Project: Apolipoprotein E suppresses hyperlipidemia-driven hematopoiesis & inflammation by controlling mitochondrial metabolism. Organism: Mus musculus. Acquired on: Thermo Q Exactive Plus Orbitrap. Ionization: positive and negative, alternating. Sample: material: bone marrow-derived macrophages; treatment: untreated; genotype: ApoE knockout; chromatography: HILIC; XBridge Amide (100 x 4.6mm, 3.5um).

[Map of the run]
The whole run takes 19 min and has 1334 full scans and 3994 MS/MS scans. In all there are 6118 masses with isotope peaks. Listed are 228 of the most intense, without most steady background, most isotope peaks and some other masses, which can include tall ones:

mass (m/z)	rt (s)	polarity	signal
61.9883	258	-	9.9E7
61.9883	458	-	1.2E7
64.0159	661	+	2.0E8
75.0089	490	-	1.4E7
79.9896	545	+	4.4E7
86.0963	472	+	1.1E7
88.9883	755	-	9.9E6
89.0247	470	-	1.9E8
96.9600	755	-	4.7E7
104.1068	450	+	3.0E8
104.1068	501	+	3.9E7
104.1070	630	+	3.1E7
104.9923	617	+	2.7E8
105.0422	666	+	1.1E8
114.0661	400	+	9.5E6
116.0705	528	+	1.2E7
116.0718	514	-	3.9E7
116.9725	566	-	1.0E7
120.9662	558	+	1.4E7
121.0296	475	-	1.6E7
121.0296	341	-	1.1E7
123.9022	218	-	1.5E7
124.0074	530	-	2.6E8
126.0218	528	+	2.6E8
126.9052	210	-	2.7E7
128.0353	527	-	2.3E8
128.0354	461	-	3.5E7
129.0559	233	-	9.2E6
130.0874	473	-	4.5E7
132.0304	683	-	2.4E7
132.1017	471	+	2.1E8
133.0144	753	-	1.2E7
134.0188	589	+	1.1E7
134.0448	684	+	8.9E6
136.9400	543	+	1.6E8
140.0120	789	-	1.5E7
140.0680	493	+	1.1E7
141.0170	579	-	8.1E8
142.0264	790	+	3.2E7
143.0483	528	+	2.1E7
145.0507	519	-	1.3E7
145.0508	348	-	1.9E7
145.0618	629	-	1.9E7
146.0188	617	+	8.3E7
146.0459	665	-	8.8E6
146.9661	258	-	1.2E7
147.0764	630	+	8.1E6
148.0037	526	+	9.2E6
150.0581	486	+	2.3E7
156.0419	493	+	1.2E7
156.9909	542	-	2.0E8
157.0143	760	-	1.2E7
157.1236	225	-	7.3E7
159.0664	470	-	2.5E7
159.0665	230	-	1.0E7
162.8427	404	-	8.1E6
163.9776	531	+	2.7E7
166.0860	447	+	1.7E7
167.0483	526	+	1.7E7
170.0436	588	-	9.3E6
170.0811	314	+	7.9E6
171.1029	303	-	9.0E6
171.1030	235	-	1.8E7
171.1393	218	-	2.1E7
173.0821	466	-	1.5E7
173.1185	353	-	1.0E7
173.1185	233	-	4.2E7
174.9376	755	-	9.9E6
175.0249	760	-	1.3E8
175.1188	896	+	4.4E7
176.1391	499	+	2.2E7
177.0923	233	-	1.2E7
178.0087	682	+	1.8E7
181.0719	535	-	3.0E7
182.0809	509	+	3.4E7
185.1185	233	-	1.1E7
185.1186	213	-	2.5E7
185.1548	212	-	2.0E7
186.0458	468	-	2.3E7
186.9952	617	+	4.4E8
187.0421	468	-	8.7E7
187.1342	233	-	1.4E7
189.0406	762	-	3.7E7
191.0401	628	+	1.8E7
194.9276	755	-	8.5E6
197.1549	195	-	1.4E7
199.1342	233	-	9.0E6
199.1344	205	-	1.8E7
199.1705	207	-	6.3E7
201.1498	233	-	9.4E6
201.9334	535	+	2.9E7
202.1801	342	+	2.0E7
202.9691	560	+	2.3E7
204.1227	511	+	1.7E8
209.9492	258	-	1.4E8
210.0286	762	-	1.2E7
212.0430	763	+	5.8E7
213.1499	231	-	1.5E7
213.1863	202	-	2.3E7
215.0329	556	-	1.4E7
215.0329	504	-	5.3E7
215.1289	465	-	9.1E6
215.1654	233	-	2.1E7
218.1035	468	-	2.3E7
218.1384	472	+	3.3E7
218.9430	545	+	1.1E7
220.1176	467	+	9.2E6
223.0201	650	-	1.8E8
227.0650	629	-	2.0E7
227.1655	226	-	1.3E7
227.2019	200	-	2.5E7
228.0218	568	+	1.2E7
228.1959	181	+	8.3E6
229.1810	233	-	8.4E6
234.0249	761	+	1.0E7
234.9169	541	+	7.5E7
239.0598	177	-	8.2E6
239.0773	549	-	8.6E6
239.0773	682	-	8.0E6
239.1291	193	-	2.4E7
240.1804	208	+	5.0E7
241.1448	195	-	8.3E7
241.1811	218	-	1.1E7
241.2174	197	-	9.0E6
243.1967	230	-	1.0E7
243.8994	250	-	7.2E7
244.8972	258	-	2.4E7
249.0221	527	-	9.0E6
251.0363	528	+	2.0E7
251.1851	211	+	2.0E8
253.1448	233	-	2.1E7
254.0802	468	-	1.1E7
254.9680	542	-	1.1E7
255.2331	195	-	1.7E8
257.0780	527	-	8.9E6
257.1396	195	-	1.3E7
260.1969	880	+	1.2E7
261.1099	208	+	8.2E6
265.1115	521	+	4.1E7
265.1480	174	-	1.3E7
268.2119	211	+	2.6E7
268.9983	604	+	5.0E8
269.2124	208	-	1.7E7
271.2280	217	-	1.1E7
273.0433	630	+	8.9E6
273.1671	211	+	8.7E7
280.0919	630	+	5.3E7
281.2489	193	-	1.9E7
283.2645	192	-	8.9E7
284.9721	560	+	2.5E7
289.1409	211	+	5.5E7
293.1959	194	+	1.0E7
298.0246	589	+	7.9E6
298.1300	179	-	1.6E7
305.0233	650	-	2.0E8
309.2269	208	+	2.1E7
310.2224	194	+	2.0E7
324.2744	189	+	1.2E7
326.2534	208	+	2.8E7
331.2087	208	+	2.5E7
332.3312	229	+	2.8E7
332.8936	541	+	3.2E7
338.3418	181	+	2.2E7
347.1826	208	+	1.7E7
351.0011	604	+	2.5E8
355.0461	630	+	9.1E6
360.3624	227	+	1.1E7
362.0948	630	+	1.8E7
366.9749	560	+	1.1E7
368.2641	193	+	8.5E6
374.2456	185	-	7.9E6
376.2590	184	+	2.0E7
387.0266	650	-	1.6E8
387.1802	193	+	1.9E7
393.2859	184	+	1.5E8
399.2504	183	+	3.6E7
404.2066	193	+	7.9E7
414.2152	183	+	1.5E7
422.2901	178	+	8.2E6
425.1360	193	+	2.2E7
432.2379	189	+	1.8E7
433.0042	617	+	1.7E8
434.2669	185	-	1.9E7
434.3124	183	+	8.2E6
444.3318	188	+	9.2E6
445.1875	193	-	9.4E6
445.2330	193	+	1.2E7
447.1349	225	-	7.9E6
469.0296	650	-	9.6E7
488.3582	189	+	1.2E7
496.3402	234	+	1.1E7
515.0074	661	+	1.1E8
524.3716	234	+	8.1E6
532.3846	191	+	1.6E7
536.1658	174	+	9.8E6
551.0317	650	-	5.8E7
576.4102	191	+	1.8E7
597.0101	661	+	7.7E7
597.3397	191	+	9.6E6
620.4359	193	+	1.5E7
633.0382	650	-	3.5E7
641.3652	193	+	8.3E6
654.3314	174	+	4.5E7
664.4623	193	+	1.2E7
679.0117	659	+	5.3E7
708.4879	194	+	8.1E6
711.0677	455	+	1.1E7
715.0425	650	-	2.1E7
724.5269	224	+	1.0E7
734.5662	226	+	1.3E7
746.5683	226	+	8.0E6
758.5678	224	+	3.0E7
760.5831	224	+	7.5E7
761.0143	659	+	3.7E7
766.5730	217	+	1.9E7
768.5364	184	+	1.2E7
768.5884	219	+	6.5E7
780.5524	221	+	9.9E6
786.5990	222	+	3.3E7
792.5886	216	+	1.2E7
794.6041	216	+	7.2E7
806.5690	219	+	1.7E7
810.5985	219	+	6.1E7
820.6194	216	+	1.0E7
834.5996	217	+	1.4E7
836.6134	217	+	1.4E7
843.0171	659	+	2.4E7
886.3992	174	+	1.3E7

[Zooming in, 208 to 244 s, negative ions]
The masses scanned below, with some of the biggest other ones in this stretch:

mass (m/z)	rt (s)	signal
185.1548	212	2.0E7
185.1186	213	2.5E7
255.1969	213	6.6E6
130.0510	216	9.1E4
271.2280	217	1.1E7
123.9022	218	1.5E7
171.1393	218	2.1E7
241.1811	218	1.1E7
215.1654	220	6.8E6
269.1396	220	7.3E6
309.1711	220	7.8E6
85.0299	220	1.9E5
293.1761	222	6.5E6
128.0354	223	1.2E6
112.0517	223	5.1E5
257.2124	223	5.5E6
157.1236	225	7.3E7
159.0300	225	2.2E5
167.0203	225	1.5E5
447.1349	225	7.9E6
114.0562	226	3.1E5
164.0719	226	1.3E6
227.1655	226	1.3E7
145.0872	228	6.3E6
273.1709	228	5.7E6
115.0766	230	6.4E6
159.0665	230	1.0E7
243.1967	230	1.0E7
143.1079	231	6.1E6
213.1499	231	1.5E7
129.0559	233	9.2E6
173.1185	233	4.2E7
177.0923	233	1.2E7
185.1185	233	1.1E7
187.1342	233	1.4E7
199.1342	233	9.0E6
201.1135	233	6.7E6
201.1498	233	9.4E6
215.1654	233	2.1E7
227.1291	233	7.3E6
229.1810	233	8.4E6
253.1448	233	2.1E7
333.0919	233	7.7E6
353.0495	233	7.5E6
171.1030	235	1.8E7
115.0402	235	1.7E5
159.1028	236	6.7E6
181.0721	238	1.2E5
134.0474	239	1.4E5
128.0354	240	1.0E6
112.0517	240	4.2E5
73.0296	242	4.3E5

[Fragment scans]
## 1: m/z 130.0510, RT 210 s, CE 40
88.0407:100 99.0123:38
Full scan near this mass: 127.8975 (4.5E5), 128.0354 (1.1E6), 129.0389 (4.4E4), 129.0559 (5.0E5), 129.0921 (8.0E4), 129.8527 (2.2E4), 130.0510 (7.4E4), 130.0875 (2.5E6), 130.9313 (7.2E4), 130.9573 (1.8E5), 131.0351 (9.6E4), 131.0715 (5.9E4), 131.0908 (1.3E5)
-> The ion is C5H8NO3-. A better scan would help confirm this. The spectrum may be mixed.
Annotated peaks: 88.0407: C3H6NO2- loss of C2H2O

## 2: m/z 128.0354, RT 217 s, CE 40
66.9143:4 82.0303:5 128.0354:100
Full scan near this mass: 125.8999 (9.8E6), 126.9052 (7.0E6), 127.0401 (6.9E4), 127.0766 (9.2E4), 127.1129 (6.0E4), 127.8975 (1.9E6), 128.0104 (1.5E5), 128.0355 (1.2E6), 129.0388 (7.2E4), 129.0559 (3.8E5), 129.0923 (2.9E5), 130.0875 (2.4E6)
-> The ion is C5H6NO3-. A better scan would help confirm this. The spectrum may be mixed.
Annotated peaks: 82.0303: C4H4NO- loss of CH2O2 | 128.0354: C5H6NO3- precursor

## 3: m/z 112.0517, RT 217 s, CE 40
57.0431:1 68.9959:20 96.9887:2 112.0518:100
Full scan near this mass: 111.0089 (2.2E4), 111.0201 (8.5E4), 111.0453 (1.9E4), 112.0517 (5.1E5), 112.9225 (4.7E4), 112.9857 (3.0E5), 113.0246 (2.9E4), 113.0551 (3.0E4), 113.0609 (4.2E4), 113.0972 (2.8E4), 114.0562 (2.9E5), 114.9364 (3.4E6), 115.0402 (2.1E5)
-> Ion C4H6N3O-, likely [M-H]- of C4H7N3O; structure open.

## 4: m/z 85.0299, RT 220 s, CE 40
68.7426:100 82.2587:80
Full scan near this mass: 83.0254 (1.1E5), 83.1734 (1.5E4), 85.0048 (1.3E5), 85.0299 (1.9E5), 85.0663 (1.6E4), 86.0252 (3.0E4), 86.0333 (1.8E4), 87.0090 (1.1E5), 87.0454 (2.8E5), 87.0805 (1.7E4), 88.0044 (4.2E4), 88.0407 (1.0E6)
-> Best ion formula, uncertain: C4H5O2-. This ion alone may not settle the call. Some main peaks are unassigned, so the spectrum may be mixed.

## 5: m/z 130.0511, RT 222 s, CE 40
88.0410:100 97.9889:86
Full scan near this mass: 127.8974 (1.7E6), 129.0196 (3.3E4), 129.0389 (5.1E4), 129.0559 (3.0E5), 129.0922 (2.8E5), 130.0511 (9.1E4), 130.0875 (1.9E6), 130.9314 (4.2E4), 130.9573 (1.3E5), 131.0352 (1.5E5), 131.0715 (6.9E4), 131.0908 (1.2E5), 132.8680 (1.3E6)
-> The ion is C5H8NO3-. A better scan would help confirm this. The spectrum may be mixed.
Annotated peaks: 88.0410: C3H6NO2- loss of C2H2O

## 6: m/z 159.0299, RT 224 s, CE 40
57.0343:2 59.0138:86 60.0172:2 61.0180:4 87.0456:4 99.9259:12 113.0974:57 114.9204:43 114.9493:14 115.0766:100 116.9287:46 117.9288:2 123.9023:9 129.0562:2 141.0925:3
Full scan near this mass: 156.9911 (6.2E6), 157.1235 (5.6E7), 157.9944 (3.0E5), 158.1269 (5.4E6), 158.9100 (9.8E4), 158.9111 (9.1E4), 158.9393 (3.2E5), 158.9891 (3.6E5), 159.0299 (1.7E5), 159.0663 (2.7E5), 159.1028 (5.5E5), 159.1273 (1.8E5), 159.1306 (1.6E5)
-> The ion is C6H7O5-. Some main peaks are unassigned, so the spectrum may be mixed. The spectrum may be mixed.

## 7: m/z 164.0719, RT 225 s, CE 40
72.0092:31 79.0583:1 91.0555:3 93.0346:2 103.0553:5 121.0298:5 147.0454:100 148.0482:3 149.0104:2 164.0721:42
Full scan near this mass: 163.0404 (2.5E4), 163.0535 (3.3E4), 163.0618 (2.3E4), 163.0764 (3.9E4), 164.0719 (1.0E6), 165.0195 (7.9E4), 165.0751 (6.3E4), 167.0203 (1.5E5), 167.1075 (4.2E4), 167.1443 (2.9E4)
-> [M-H]- of C9H11NO2; best candidate, uncertain: Phenylalanine, NC(Cc1ccccc1)C(=O)O. Likely class: Carboxylic acids and derivatives.
Structure candidates for C9H11NO2 [M-H]-, most likely first: Phenylalanine, NC(Cc1ccccc1)C(=O)O: 0.60 | not listed: 0.40
Annotated peaks: 72.0092: C2H2NO2- loss of C7H8 | 103.0553: C8H7- loss of CH3NO2 | 121.0298: C7H5O2- loss of C2H5N | 147.0454: C9H7O2- loss of NH3 | 164.0721: C9H10NO2- precursor

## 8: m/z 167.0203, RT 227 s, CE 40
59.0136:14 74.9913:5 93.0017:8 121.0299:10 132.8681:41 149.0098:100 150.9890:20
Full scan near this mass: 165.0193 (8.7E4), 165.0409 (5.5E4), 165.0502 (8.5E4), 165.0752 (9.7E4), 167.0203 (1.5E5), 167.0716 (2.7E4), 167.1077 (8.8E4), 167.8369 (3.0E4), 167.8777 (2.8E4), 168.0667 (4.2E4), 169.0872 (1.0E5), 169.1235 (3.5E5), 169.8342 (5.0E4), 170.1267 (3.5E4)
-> Mass differences fit H2O to 149.0098. Small ions: 59.0136 C2H3O2-. No formula scored well. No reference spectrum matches.

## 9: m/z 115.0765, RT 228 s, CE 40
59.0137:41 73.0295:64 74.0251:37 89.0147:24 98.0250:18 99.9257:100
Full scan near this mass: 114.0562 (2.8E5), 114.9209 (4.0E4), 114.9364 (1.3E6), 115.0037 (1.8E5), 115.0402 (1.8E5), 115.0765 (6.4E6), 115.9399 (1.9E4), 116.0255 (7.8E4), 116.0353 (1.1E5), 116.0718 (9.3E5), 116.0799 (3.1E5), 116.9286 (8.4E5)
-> Ion C6H11O2-, likely [M-H]- of C6H12O2; structure open. Some main peaks are unassigned, so the spectrum may be mixed.

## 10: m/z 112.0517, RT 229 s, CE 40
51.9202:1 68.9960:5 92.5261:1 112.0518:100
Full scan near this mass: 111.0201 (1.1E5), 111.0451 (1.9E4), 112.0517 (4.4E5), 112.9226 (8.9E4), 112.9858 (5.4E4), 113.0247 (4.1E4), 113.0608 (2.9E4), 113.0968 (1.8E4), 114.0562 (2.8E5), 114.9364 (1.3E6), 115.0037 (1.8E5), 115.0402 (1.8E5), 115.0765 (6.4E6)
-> Best ion formula, uncertain: C4H6N3O-. A better scan would help confirm this.

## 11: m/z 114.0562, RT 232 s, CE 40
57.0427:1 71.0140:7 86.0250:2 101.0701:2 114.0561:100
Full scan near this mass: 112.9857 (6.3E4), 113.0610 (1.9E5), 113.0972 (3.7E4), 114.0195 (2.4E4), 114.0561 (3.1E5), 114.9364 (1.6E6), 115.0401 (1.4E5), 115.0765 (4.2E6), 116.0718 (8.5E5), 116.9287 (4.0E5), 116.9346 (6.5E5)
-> Ion C5H8NO2-, likely [M-H]- of C5H9NO2; structure open.
Annotated peaks: 71.0140: C3H3O2- loss of C2H5N | 86.0250: C3H4NO2- loss of C2H4 | 114.0561: C5H8NO2- precursor

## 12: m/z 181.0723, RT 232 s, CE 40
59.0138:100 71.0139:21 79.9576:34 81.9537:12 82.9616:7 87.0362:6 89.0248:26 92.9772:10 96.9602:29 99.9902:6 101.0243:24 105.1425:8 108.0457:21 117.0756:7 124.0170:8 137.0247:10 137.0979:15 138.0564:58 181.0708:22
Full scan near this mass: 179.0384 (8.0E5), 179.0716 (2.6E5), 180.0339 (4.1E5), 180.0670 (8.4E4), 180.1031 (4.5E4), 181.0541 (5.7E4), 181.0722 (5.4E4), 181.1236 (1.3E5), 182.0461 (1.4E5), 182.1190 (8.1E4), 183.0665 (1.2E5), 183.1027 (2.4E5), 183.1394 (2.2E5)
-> Tentatively Mannitol, OCC(O)C(O)C(O)C(O)CO or a related isomer (C6H14O6, [M-H]-). The spectrum may be mixed.

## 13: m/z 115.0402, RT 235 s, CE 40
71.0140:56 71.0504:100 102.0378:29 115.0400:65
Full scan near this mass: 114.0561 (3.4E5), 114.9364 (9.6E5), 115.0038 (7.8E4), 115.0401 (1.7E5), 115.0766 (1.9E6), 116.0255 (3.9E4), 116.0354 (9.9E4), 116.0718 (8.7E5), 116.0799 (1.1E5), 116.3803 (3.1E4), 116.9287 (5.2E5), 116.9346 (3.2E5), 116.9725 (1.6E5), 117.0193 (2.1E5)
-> Ion C5H7O3-, likely [M-H]- of C5H8O3; structure open. The spectrum may be mixed.
Structure candidates for C5H8O3 [M-H]-, most likely first: 2-hydroxy-2-methylcyclopropane-1-carboxylic acid, CC1(O)CC1C(=O)O: 0.14 | 4-hydroxypent-2-enoic acid, CC(O)C=CC(=O)O: 0.09 | 3-hydroxy-2-methylidenebutanoic acid, C=C(C(=O)O)C(C)O: 0.07 | Levulinic acid, CC(=O)CCC(=O)O: 0.07 | not listed: 0.63
Annotated peaks: 71.0140: C3H3O2- loss of C2H4O | 71.0504: C4H7O- loss of CO2 | 115.0400: C5H7O3- precursor

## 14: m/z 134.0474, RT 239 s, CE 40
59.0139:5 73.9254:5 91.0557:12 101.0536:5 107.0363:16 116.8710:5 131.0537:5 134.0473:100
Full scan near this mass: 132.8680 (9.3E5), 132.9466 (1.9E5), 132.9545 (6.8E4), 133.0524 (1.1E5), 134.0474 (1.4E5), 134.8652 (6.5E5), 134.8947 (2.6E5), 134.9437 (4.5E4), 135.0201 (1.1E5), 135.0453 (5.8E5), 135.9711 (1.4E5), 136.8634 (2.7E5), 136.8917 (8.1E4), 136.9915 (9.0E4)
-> The ion is C5H4N5-.

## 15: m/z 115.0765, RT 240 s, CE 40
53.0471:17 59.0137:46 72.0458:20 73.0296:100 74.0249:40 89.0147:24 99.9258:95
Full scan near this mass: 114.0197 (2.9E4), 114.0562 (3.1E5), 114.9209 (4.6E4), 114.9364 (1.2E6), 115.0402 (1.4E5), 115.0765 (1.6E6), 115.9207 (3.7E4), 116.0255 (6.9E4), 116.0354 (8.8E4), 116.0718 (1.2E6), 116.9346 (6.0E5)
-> Ion C6H11O2-, likely [M-H]- of C6H12O2; structure open. Some main peaks are unassigned, so the spectrum may be mixed.

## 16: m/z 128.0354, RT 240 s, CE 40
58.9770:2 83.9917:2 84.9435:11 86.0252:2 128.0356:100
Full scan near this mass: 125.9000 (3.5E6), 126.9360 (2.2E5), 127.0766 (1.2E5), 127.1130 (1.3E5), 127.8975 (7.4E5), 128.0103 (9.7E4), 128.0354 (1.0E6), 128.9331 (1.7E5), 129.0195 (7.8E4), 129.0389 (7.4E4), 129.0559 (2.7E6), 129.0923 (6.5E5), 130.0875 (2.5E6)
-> Best ion formula, uncertain: C5H6NO3-.

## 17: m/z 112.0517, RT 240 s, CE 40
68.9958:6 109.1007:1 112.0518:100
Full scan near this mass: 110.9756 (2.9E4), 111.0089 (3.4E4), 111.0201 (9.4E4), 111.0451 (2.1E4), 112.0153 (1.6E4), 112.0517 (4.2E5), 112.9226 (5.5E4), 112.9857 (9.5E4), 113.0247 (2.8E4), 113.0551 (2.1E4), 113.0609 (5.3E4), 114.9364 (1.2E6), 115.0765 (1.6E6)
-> Best ion formula, uncertain: C4H6N3O-. A better scan would help confirm this.

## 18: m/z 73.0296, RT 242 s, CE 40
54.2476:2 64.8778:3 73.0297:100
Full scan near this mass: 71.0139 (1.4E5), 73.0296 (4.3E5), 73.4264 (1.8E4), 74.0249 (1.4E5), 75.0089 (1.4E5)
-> The ion is C3H5O2-. Possibly formed in the source.

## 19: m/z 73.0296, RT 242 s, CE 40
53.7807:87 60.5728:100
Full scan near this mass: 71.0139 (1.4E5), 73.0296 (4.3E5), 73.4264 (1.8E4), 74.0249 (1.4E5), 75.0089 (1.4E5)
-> The ion is C3H5O2-. Possibly formed in the source. Some main peaks are unassigned, so the spectrum may be mixed.

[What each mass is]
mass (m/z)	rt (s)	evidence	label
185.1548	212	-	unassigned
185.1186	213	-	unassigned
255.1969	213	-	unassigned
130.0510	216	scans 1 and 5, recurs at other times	probably C5H8NO3- (the spectrum may be mixed) (perhaps background, or a peak's tail)
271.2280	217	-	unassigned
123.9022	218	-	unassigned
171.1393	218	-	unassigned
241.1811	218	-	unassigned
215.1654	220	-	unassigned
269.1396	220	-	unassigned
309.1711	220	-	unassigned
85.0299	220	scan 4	tentatively C4H5O2- (the spectrum may be mixed)
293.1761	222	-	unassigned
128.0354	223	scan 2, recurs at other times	probably C5H6NO3- (the spectrum may be mixed) (perhaps background, or a peak's tail)
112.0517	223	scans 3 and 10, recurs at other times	probably C4H7N3O [M-H]- (perhaps background, or a peak's tail)
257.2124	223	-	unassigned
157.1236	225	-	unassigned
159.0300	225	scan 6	probably C6H7O5- (the spectrum may be mixed)
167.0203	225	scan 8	unassigned
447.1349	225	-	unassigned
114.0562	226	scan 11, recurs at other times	probably C5H9NO2 [M-H]- (perhaps background, or a peak's tail)
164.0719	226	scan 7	tentatively Phenylalanine, C9H11NO2 [M-H]-
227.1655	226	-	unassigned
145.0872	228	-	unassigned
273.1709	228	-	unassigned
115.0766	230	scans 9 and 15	probably C6H12O2 [M-H]- (the spectrum may be mixed)
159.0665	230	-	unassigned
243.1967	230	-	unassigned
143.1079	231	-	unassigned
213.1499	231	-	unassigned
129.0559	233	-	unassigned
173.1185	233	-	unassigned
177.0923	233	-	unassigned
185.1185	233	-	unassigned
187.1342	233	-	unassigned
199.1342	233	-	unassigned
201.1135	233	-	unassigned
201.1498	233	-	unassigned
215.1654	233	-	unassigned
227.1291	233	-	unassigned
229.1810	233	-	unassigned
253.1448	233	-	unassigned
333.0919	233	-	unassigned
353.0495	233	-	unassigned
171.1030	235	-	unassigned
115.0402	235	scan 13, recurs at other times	probably C5H8O3 [M-H]- (the spectrum may be mixed) (perhaps background, or a peak's tail)
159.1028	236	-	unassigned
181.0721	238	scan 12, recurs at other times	tentatively Mannitol or an isomer, C6H14O6 [M-H]- (the spectrum may be mixed) (perhaps background, or a peak's tail)
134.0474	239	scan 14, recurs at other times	probably C5H4N5- (perhaps background, or a peak's tail)
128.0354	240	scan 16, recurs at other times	tentatively C5H6NO3- (perhaps background, or a peak's tail)
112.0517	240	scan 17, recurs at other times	tentatively C4H6N3O- (perhaps background, or a peak's tail)
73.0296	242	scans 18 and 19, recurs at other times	probably C3H5O2- (perhaps background, or a peak's tail)